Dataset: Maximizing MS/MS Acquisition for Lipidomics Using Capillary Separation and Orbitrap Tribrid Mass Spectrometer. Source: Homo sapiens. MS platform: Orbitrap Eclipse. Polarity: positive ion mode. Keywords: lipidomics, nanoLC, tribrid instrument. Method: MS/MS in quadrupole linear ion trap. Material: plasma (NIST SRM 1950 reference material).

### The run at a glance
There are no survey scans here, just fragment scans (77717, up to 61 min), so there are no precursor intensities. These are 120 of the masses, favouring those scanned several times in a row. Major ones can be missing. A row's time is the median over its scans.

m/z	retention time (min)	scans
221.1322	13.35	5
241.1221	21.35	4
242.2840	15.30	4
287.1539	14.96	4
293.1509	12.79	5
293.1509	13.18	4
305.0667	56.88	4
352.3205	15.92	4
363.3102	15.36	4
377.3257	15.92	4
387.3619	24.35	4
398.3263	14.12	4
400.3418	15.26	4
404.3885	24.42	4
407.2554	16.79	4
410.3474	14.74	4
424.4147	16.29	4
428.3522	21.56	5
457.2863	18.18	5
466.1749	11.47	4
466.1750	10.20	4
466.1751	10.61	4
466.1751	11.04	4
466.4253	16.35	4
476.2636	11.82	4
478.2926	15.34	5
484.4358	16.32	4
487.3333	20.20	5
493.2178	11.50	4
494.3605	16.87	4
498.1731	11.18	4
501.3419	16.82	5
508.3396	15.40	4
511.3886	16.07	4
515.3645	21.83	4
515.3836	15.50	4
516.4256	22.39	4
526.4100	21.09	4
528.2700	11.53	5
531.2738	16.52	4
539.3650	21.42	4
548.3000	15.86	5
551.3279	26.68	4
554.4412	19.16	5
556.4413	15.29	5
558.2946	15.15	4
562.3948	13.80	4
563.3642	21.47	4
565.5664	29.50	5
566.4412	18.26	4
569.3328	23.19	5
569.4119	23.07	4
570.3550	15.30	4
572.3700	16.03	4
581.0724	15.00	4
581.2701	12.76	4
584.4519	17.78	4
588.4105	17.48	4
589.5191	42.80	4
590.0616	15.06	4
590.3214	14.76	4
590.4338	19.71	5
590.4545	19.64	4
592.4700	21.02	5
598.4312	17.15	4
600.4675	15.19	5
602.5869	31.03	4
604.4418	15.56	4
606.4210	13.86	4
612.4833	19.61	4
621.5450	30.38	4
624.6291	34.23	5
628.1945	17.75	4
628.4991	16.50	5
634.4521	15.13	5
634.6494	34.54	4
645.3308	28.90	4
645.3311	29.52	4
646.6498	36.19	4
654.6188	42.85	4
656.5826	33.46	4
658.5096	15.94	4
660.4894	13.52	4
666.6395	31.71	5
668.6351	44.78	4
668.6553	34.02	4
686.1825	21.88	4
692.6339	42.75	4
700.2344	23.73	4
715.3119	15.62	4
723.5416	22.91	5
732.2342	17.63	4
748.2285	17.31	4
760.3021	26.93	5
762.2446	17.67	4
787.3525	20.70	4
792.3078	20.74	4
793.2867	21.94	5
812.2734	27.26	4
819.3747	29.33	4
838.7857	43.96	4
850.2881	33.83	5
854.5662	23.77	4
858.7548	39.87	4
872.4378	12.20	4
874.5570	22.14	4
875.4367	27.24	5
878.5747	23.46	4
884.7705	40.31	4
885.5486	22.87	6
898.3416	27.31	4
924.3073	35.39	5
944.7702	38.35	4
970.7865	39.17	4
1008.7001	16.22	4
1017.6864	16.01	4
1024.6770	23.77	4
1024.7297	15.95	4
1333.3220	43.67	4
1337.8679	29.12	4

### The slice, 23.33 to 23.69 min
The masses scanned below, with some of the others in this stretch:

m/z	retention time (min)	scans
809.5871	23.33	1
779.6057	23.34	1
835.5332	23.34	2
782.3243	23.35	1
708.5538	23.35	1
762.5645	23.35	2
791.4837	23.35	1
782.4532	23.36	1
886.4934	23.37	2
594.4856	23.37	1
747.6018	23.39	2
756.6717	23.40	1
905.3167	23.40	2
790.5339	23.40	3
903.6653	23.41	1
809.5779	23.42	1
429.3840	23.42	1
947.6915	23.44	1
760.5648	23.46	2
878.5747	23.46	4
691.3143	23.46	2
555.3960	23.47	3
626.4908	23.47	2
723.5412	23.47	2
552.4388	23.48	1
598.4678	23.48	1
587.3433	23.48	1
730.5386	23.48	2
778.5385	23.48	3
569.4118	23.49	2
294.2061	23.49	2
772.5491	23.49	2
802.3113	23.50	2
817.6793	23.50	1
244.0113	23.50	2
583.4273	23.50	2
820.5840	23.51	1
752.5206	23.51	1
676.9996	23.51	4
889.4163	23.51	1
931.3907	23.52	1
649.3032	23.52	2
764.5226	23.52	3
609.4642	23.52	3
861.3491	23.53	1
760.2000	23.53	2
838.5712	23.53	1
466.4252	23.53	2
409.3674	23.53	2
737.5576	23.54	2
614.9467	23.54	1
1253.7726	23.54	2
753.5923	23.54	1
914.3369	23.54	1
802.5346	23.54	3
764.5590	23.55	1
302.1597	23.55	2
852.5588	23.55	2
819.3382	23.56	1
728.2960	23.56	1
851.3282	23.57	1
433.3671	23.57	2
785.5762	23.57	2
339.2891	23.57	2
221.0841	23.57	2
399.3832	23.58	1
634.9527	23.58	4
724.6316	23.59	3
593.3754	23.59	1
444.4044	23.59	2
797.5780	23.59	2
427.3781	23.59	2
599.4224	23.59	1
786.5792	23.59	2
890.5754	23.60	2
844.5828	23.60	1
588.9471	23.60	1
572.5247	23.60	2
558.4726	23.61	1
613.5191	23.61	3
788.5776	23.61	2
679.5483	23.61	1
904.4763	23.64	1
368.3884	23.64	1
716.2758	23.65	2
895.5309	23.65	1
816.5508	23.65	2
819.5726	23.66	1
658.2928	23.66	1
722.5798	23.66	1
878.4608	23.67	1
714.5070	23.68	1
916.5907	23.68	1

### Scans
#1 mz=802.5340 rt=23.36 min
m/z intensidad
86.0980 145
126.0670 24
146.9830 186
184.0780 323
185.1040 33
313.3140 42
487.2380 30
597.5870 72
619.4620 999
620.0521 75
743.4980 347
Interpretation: Tentative composition C44H78NNaO8P+.
Fragment ions: 146.9830 = C4H4O4P+

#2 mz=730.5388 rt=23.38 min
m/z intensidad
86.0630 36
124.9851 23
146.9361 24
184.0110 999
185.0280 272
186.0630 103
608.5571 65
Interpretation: Composition C40H77NO8P+; not identified further. This scan alone may not settle the call. Some main peaks are unassigned, so the spectrum may be mixed.

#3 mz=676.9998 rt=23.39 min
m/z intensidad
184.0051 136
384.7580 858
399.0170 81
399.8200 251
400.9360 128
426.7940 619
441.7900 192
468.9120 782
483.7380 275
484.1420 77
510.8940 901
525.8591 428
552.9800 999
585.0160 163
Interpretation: Likely inorganic or metal-containing ion.

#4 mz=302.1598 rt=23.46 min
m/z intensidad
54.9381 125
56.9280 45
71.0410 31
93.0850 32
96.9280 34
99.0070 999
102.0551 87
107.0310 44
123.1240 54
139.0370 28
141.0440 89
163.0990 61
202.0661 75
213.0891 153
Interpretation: Tentative composition C14H24NO6+.
Fragment ions: 99.0070 = C4H3O3+; 102.0551 = C4H8NO2+

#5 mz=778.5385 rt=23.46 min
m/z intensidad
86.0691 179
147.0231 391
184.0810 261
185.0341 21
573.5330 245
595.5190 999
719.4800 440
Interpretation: Likely the lipid PC 36:6 (C44H76NO8P, [M+H]+).
Fragment ions: 595.5190 = C37H72O3P+ (loss of C7H5NO5)

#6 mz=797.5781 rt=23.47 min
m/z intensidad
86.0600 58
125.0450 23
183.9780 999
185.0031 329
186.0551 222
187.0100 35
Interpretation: Tentatively the lipid PC 36:5 (C44H78NO8P, [M+NH4]+). This scan alone may not settle the call.
Fragment ions: 86.0600 = C4H8NO+; 186.0551 = C11H8NO2+

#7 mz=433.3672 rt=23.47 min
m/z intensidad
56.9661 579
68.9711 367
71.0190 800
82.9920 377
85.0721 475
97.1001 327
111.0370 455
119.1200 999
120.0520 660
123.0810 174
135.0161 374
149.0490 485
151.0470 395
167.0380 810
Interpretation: Not annotated.

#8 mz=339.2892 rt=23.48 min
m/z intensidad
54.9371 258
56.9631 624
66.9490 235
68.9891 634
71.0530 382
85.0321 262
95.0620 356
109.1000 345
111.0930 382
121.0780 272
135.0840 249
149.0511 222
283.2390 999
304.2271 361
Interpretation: Tentative composition C21H39O3+. Some main peaks are unassigned, so the spectrum may be mixed.

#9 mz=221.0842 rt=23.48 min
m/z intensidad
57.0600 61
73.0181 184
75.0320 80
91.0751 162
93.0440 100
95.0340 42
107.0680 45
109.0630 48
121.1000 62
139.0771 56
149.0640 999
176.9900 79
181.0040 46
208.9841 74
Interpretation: Unknown.

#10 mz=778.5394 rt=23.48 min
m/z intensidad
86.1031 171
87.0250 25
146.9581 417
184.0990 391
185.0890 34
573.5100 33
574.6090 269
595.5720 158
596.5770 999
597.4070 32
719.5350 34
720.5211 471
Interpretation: Tentative composition C44H77NO8P+. This scan alone may not settle the call. Some main peaks are unassigned, so the spectrum may be mixed.

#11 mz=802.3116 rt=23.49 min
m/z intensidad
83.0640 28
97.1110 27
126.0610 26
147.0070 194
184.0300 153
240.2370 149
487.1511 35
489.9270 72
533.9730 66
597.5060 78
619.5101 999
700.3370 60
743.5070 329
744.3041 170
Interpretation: Tentative composition C41H48N5O10S+. Some main peaks are unassigned, so the spectrum may be mixed.

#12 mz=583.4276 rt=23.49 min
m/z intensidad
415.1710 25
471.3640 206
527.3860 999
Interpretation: Tentative composition C37H60O3P+. This scan alone may not settle the call. Some main peaks are unassigned, so the spectrum may be mixed.

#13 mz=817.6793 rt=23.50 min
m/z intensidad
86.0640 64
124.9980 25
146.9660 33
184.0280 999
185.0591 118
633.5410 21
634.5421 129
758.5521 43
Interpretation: Tentatively the lipid PC O-38:2 (C46H90NO7P, [M+NH4]+).
Fragment ions: 184.0280 = C8H9O3P+•; 185.0591 = C12H9O2+

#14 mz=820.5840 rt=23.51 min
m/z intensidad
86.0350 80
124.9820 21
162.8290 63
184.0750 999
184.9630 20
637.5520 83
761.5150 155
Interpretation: Tentative composition C47H83NO8P+.
Fragment ions: 184.0750 = C12H10NO+

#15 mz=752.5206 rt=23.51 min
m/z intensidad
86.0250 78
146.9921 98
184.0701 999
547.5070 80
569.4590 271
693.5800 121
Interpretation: Composition C40H76NNaO8P+; not identified further. Class: Glycerophospholipids. Another ion of the same compound would help confirm this.
Fragment ions: 547.5070 = C36H67O3+

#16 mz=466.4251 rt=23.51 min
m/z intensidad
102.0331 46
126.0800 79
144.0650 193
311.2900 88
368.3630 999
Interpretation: Candidate ion formulas, none certain: C29H56NO3+ 0.72. The first would be C29H55NO3 as [M+H]+. Assuming C29H56NO3+: fragment formulas: 144.0650 C6H10NO3+, 102.0331 C7H4N+.

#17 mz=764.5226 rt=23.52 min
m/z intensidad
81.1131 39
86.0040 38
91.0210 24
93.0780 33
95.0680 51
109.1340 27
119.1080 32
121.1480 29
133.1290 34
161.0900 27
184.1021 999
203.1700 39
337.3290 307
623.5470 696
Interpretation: Tentative composition C43H75NO8P+.

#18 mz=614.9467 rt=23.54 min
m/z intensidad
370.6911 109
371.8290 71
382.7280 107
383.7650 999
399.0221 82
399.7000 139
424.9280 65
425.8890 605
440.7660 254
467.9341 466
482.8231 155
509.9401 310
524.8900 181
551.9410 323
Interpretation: Likely inorganic or metal-containing ion.

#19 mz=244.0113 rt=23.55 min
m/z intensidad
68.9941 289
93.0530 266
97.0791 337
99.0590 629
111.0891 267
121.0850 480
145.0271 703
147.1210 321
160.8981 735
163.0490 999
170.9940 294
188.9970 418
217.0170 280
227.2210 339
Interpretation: Unknown.

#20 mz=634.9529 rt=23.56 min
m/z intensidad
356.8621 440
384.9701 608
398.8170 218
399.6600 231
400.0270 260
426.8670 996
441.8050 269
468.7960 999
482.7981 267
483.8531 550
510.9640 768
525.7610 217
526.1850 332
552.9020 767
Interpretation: Likely inorganic or metal-containing ion.

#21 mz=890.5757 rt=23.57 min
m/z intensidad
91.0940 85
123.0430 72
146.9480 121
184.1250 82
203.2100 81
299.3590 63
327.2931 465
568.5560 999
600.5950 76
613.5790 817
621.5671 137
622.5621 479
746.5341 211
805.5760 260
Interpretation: Tentative composition C46H85NO13P+.
Fragment ions: 123.0430 = C7H7O2+; 146.9480 = C3O5P+; 613.5790 = C41H75NO2+•

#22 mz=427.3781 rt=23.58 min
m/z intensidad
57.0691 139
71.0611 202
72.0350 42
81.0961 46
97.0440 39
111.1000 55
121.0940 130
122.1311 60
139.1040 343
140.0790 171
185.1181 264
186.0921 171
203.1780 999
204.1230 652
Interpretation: Likely formula C26H50O4 ([M+H]+, ion C26H51O4+). Some main peaks are unassigned, so the spectrum may be mixed.

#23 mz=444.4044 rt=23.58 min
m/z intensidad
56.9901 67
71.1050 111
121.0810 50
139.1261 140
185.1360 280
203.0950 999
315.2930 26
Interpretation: Composition C26H54NO4+; not identified further. This scan alone may not settle the call.

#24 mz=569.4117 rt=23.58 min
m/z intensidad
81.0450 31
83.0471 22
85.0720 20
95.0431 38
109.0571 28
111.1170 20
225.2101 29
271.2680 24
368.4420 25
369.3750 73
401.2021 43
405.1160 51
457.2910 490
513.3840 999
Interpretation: Tentative composition C36H58O3P+.
Candidates for C36H57O3P [M+H]+, with the chance of each: CCCCC(CC)COp1oc2c(C(C)(C)C)cc(C(C)(C)C)cc2c2cc(C(C)(C)C)cc(C(C)(C)C)c2o1 (0.30); other (0.70)

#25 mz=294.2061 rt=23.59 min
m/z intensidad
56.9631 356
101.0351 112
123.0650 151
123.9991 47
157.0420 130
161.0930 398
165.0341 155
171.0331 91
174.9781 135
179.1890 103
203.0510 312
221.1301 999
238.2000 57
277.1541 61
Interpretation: Tentative composition C17H28NO3+. Some main peaks are unassigned, so the spectrum may be mixed.

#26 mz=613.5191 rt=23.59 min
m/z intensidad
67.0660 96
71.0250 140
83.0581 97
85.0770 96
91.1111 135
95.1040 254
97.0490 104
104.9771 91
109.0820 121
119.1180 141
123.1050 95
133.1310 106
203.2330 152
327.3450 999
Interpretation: Tentative composition C40H69O4+. Some main peaks are unassigned, so the spectrum may be mixed.

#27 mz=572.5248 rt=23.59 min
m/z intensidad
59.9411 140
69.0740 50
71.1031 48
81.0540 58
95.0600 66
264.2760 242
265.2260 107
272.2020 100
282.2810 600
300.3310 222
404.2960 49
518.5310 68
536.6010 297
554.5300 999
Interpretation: Tentative composition C34H70NO5+. Some main peaks are unassigned, so the spectrum may be mixed.

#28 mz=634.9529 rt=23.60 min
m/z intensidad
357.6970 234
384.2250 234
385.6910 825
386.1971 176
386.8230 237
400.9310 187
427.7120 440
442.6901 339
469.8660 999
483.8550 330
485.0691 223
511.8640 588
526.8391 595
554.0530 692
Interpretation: Likely inorganic or metal-containing ion.

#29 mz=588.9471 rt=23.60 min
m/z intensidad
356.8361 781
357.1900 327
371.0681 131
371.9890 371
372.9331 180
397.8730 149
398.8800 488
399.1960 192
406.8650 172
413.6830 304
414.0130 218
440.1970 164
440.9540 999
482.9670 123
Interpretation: Likely inorganic or metal-containing ion.

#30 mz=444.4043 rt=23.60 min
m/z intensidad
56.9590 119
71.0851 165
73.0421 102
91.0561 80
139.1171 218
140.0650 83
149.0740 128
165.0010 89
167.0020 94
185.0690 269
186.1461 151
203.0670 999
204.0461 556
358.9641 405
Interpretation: Composition C26H54NO4+; not identified further. This scan alone may not settle the call. Some main peaks are unassigned, so the spectrum may be mixed.

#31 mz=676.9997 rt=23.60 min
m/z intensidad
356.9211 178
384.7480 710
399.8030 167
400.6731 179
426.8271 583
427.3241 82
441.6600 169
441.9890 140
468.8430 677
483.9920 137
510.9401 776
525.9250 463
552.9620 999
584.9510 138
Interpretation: Likely inorganic or metal-containing ion.

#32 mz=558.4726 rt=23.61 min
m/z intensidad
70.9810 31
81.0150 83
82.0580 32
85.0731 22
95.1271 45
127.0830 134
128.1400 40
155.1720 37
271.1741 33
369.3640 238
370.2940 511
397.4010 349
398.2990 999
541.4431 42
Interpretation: Tentative composition C32H64NO6+.

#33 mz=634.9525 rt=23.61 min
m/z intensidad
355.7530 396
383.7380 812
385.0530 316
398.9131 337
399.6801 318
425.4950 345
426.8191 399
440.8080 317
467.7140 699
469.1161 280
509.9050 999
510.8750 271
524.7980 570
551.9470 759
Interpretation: Likely inorganic or metal-containing ion.

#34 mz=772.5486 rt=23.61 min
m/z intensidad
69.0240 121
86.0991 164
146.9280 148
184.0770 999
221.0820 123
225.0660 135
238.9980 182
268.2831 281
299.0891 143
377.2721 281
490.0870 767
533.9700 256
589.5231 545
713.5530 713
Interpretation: Tentative composition C42H79NO9P+.

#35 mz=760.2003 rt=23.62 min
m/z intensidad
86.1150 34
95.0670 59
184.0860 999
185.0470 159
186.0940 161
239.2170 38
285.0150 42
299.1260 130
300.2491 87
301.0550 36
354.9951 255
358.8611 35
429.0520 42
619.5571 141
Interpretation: Likely siloxane background ion. This scan alone may not settle the call.

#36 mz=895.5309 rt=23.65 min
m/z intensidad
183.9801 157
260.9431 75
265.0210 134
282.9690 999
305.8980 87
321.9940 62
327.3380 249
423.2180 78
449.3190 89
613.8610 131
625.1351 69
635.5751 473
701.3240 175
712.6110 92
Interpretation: Tentatively the lipid PI 37:4 (C46H81O13P, [M+Na]+). Another ion of the same compound would help confirm this.
Fragment ions: 423.2180 = C17H36NaO10+; 449.3190 = C34H41+; 635.5751 = C44H75O2+; 701.3240 = C32H55NaO13P+ (loss of C14H26)

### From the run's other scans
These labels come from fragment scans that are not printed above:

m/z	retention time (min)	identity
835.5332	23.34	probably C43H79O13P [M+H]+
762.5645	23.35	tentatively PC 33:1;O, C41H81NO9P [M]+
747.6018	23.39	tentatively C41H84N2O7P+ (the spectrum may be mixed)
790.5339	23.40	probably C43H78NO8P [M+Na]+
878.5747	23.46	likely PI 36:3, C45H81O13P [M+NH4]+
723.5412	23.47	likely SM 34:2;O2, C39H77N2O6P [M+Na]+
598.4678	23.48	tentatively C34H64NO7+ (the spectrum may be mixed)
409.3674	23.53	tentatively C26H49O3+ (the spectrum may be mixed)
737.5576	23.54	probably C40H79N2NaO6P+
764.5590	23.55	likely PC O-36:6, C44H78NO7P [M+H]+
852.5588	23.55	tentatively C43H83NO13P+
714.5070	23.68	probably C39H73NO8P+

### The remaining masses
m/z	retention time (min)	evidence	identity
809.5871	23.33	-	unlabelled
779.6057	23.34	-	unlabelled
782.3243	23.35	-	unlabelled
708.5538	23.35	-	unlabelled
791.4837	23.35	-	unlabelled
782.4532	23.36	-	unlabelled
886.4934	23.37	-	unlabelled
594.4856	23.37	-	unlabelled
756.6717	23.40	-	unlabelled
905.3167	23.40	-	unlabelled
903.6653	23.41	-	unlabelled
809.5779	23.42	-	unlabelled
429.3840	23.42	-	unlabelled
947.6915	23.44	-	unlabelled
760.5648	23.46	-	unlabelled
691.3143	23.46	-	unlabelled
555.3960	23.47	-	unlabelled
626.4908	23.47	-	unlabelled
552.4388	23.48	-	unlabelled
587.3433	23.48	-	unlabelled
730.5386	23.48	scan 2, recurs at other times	probably C40H77NO8P+ (the spectrum may be mixed) (perhaps background, or a peak's tail)
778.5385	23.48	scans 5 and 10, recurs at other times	likely PC 36:6, C44H76NO8P [M+H]+ (perhaps background, or a peak's tail)
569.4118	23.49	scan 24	tentatively C36H58O3P+
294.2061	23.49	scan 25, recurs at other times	tentatively C17H28NO3+ (the spectrum may be mixed) (perhaps background, or a peak's tail)
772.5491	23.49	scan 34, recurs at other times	tentatively C42H79NO9P+ (perhaps background, or a peak's tail)
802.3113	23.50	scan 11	tentatively C41H48N5O10S+ (the spectrum may be mixed)
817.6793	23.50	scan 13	tentatively PC O-38:2, C46H90NO7P [M+NH4]+
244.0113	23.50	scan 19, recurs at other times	unlabelled (perhaps background, or a peak's tail)
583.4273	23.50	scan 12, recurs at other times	tentatively C37H60O3P+ (the spectrum may be mixed) (perhaps background, or a peak's tail)
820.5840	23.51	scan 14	tentatively C47H83NO8P+
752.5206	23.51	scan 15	probably C40H76NNaO8P+
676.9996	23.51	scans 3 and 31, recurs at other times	probably an inorganic or metal-containing ion (perhaps background, or a peak's tail)
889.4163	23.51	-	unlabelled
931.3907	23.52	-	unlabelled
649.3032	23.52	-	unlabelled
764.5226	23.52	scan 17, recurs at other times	tentatively C43H75NO8P+ (perhaps background, or a peak's tail)
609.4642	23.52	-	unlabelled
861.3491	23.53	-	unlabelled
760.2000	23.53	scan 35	probably a siloxane background ion
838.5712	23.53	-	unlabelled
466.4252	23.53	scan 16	unlabelled
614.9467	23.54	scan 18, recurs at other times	probably an inorganic or metal-containing ion (perhaps background, or a peak's tail)
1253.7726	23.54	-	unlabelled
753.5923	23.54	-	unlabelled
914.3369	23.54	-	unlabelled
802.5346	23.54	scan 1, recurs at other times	tentatively C44H78NNaO8P+ (perhaps background, or a peak's tail)
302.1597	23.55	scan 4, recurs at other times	tentatively C14H24NO6+ (perhaps background, or a peak's tail)
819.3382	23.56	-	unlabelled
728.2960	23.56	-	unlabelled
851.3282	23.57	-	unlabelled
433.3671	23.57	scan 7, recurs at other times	unlabelled (perhaps background, or a peak's tail)
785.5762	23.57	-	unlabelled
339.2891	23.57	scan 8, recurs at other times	tentatively C21H39O3+ (the spectrum may be mixed) (perhaps background, or a peak's tail)
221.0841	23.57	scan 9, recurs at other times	unlabelled (perhaps background, or a peak's tail)
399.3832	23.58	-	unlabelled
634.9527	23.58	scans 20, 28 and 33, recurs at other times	probably an inorganic or metal-containing ion (perhaps background, or a peak's tail)
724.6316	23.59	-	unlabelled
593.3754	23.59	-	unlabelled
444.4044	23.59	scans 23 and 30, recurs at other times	probably C26H54NO4+ (perhaps background, or a peak's tail)
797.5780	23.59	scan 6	tentatively PC 36:5, C44H78NO8P [M+NH4]+
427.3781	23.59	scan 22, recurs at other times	probably C26H50O4 [M+H]+ (the spectrum may be mixed) (perhaps background, or a peak's tail)
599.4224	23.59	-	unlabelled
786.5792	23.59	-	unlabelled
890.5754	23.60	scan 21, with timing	probably [M+NH4]+ of the molecule that gives 895.5309 (tentatively PI 37:4)
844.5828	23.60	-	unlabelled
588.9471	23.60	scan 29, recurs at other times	probably an inorganic or metal-containing ion (perhaps background, or a peak's tail)
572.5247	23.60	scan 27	tentatively C34H70NO5+ (the spectrum may be mixed)
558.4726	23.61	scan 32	tentatively C32H64NO6+
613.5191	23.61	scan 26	tentatively C40H69O4+ (the spectrum may be mixed)
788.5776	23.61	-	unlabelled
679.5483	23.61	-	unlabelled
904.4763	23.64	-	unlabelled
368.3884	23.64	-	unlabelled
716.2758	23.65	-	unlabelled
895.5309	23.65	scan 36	tentatively PI 37:4, C46H81O13P [M+Na]+
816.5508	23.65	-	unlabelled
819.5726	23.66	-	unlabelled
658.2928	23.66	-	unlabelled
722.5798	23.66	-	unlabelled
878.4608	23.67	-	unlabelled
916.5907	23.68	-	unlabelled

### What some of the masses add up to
- At 23.65 min, 2 masses probably come from one molecule, tentatively PI 37:4 (C46H81O13P): 895.5309 [M+Na]+ and 890.5754 [M+NH4]+.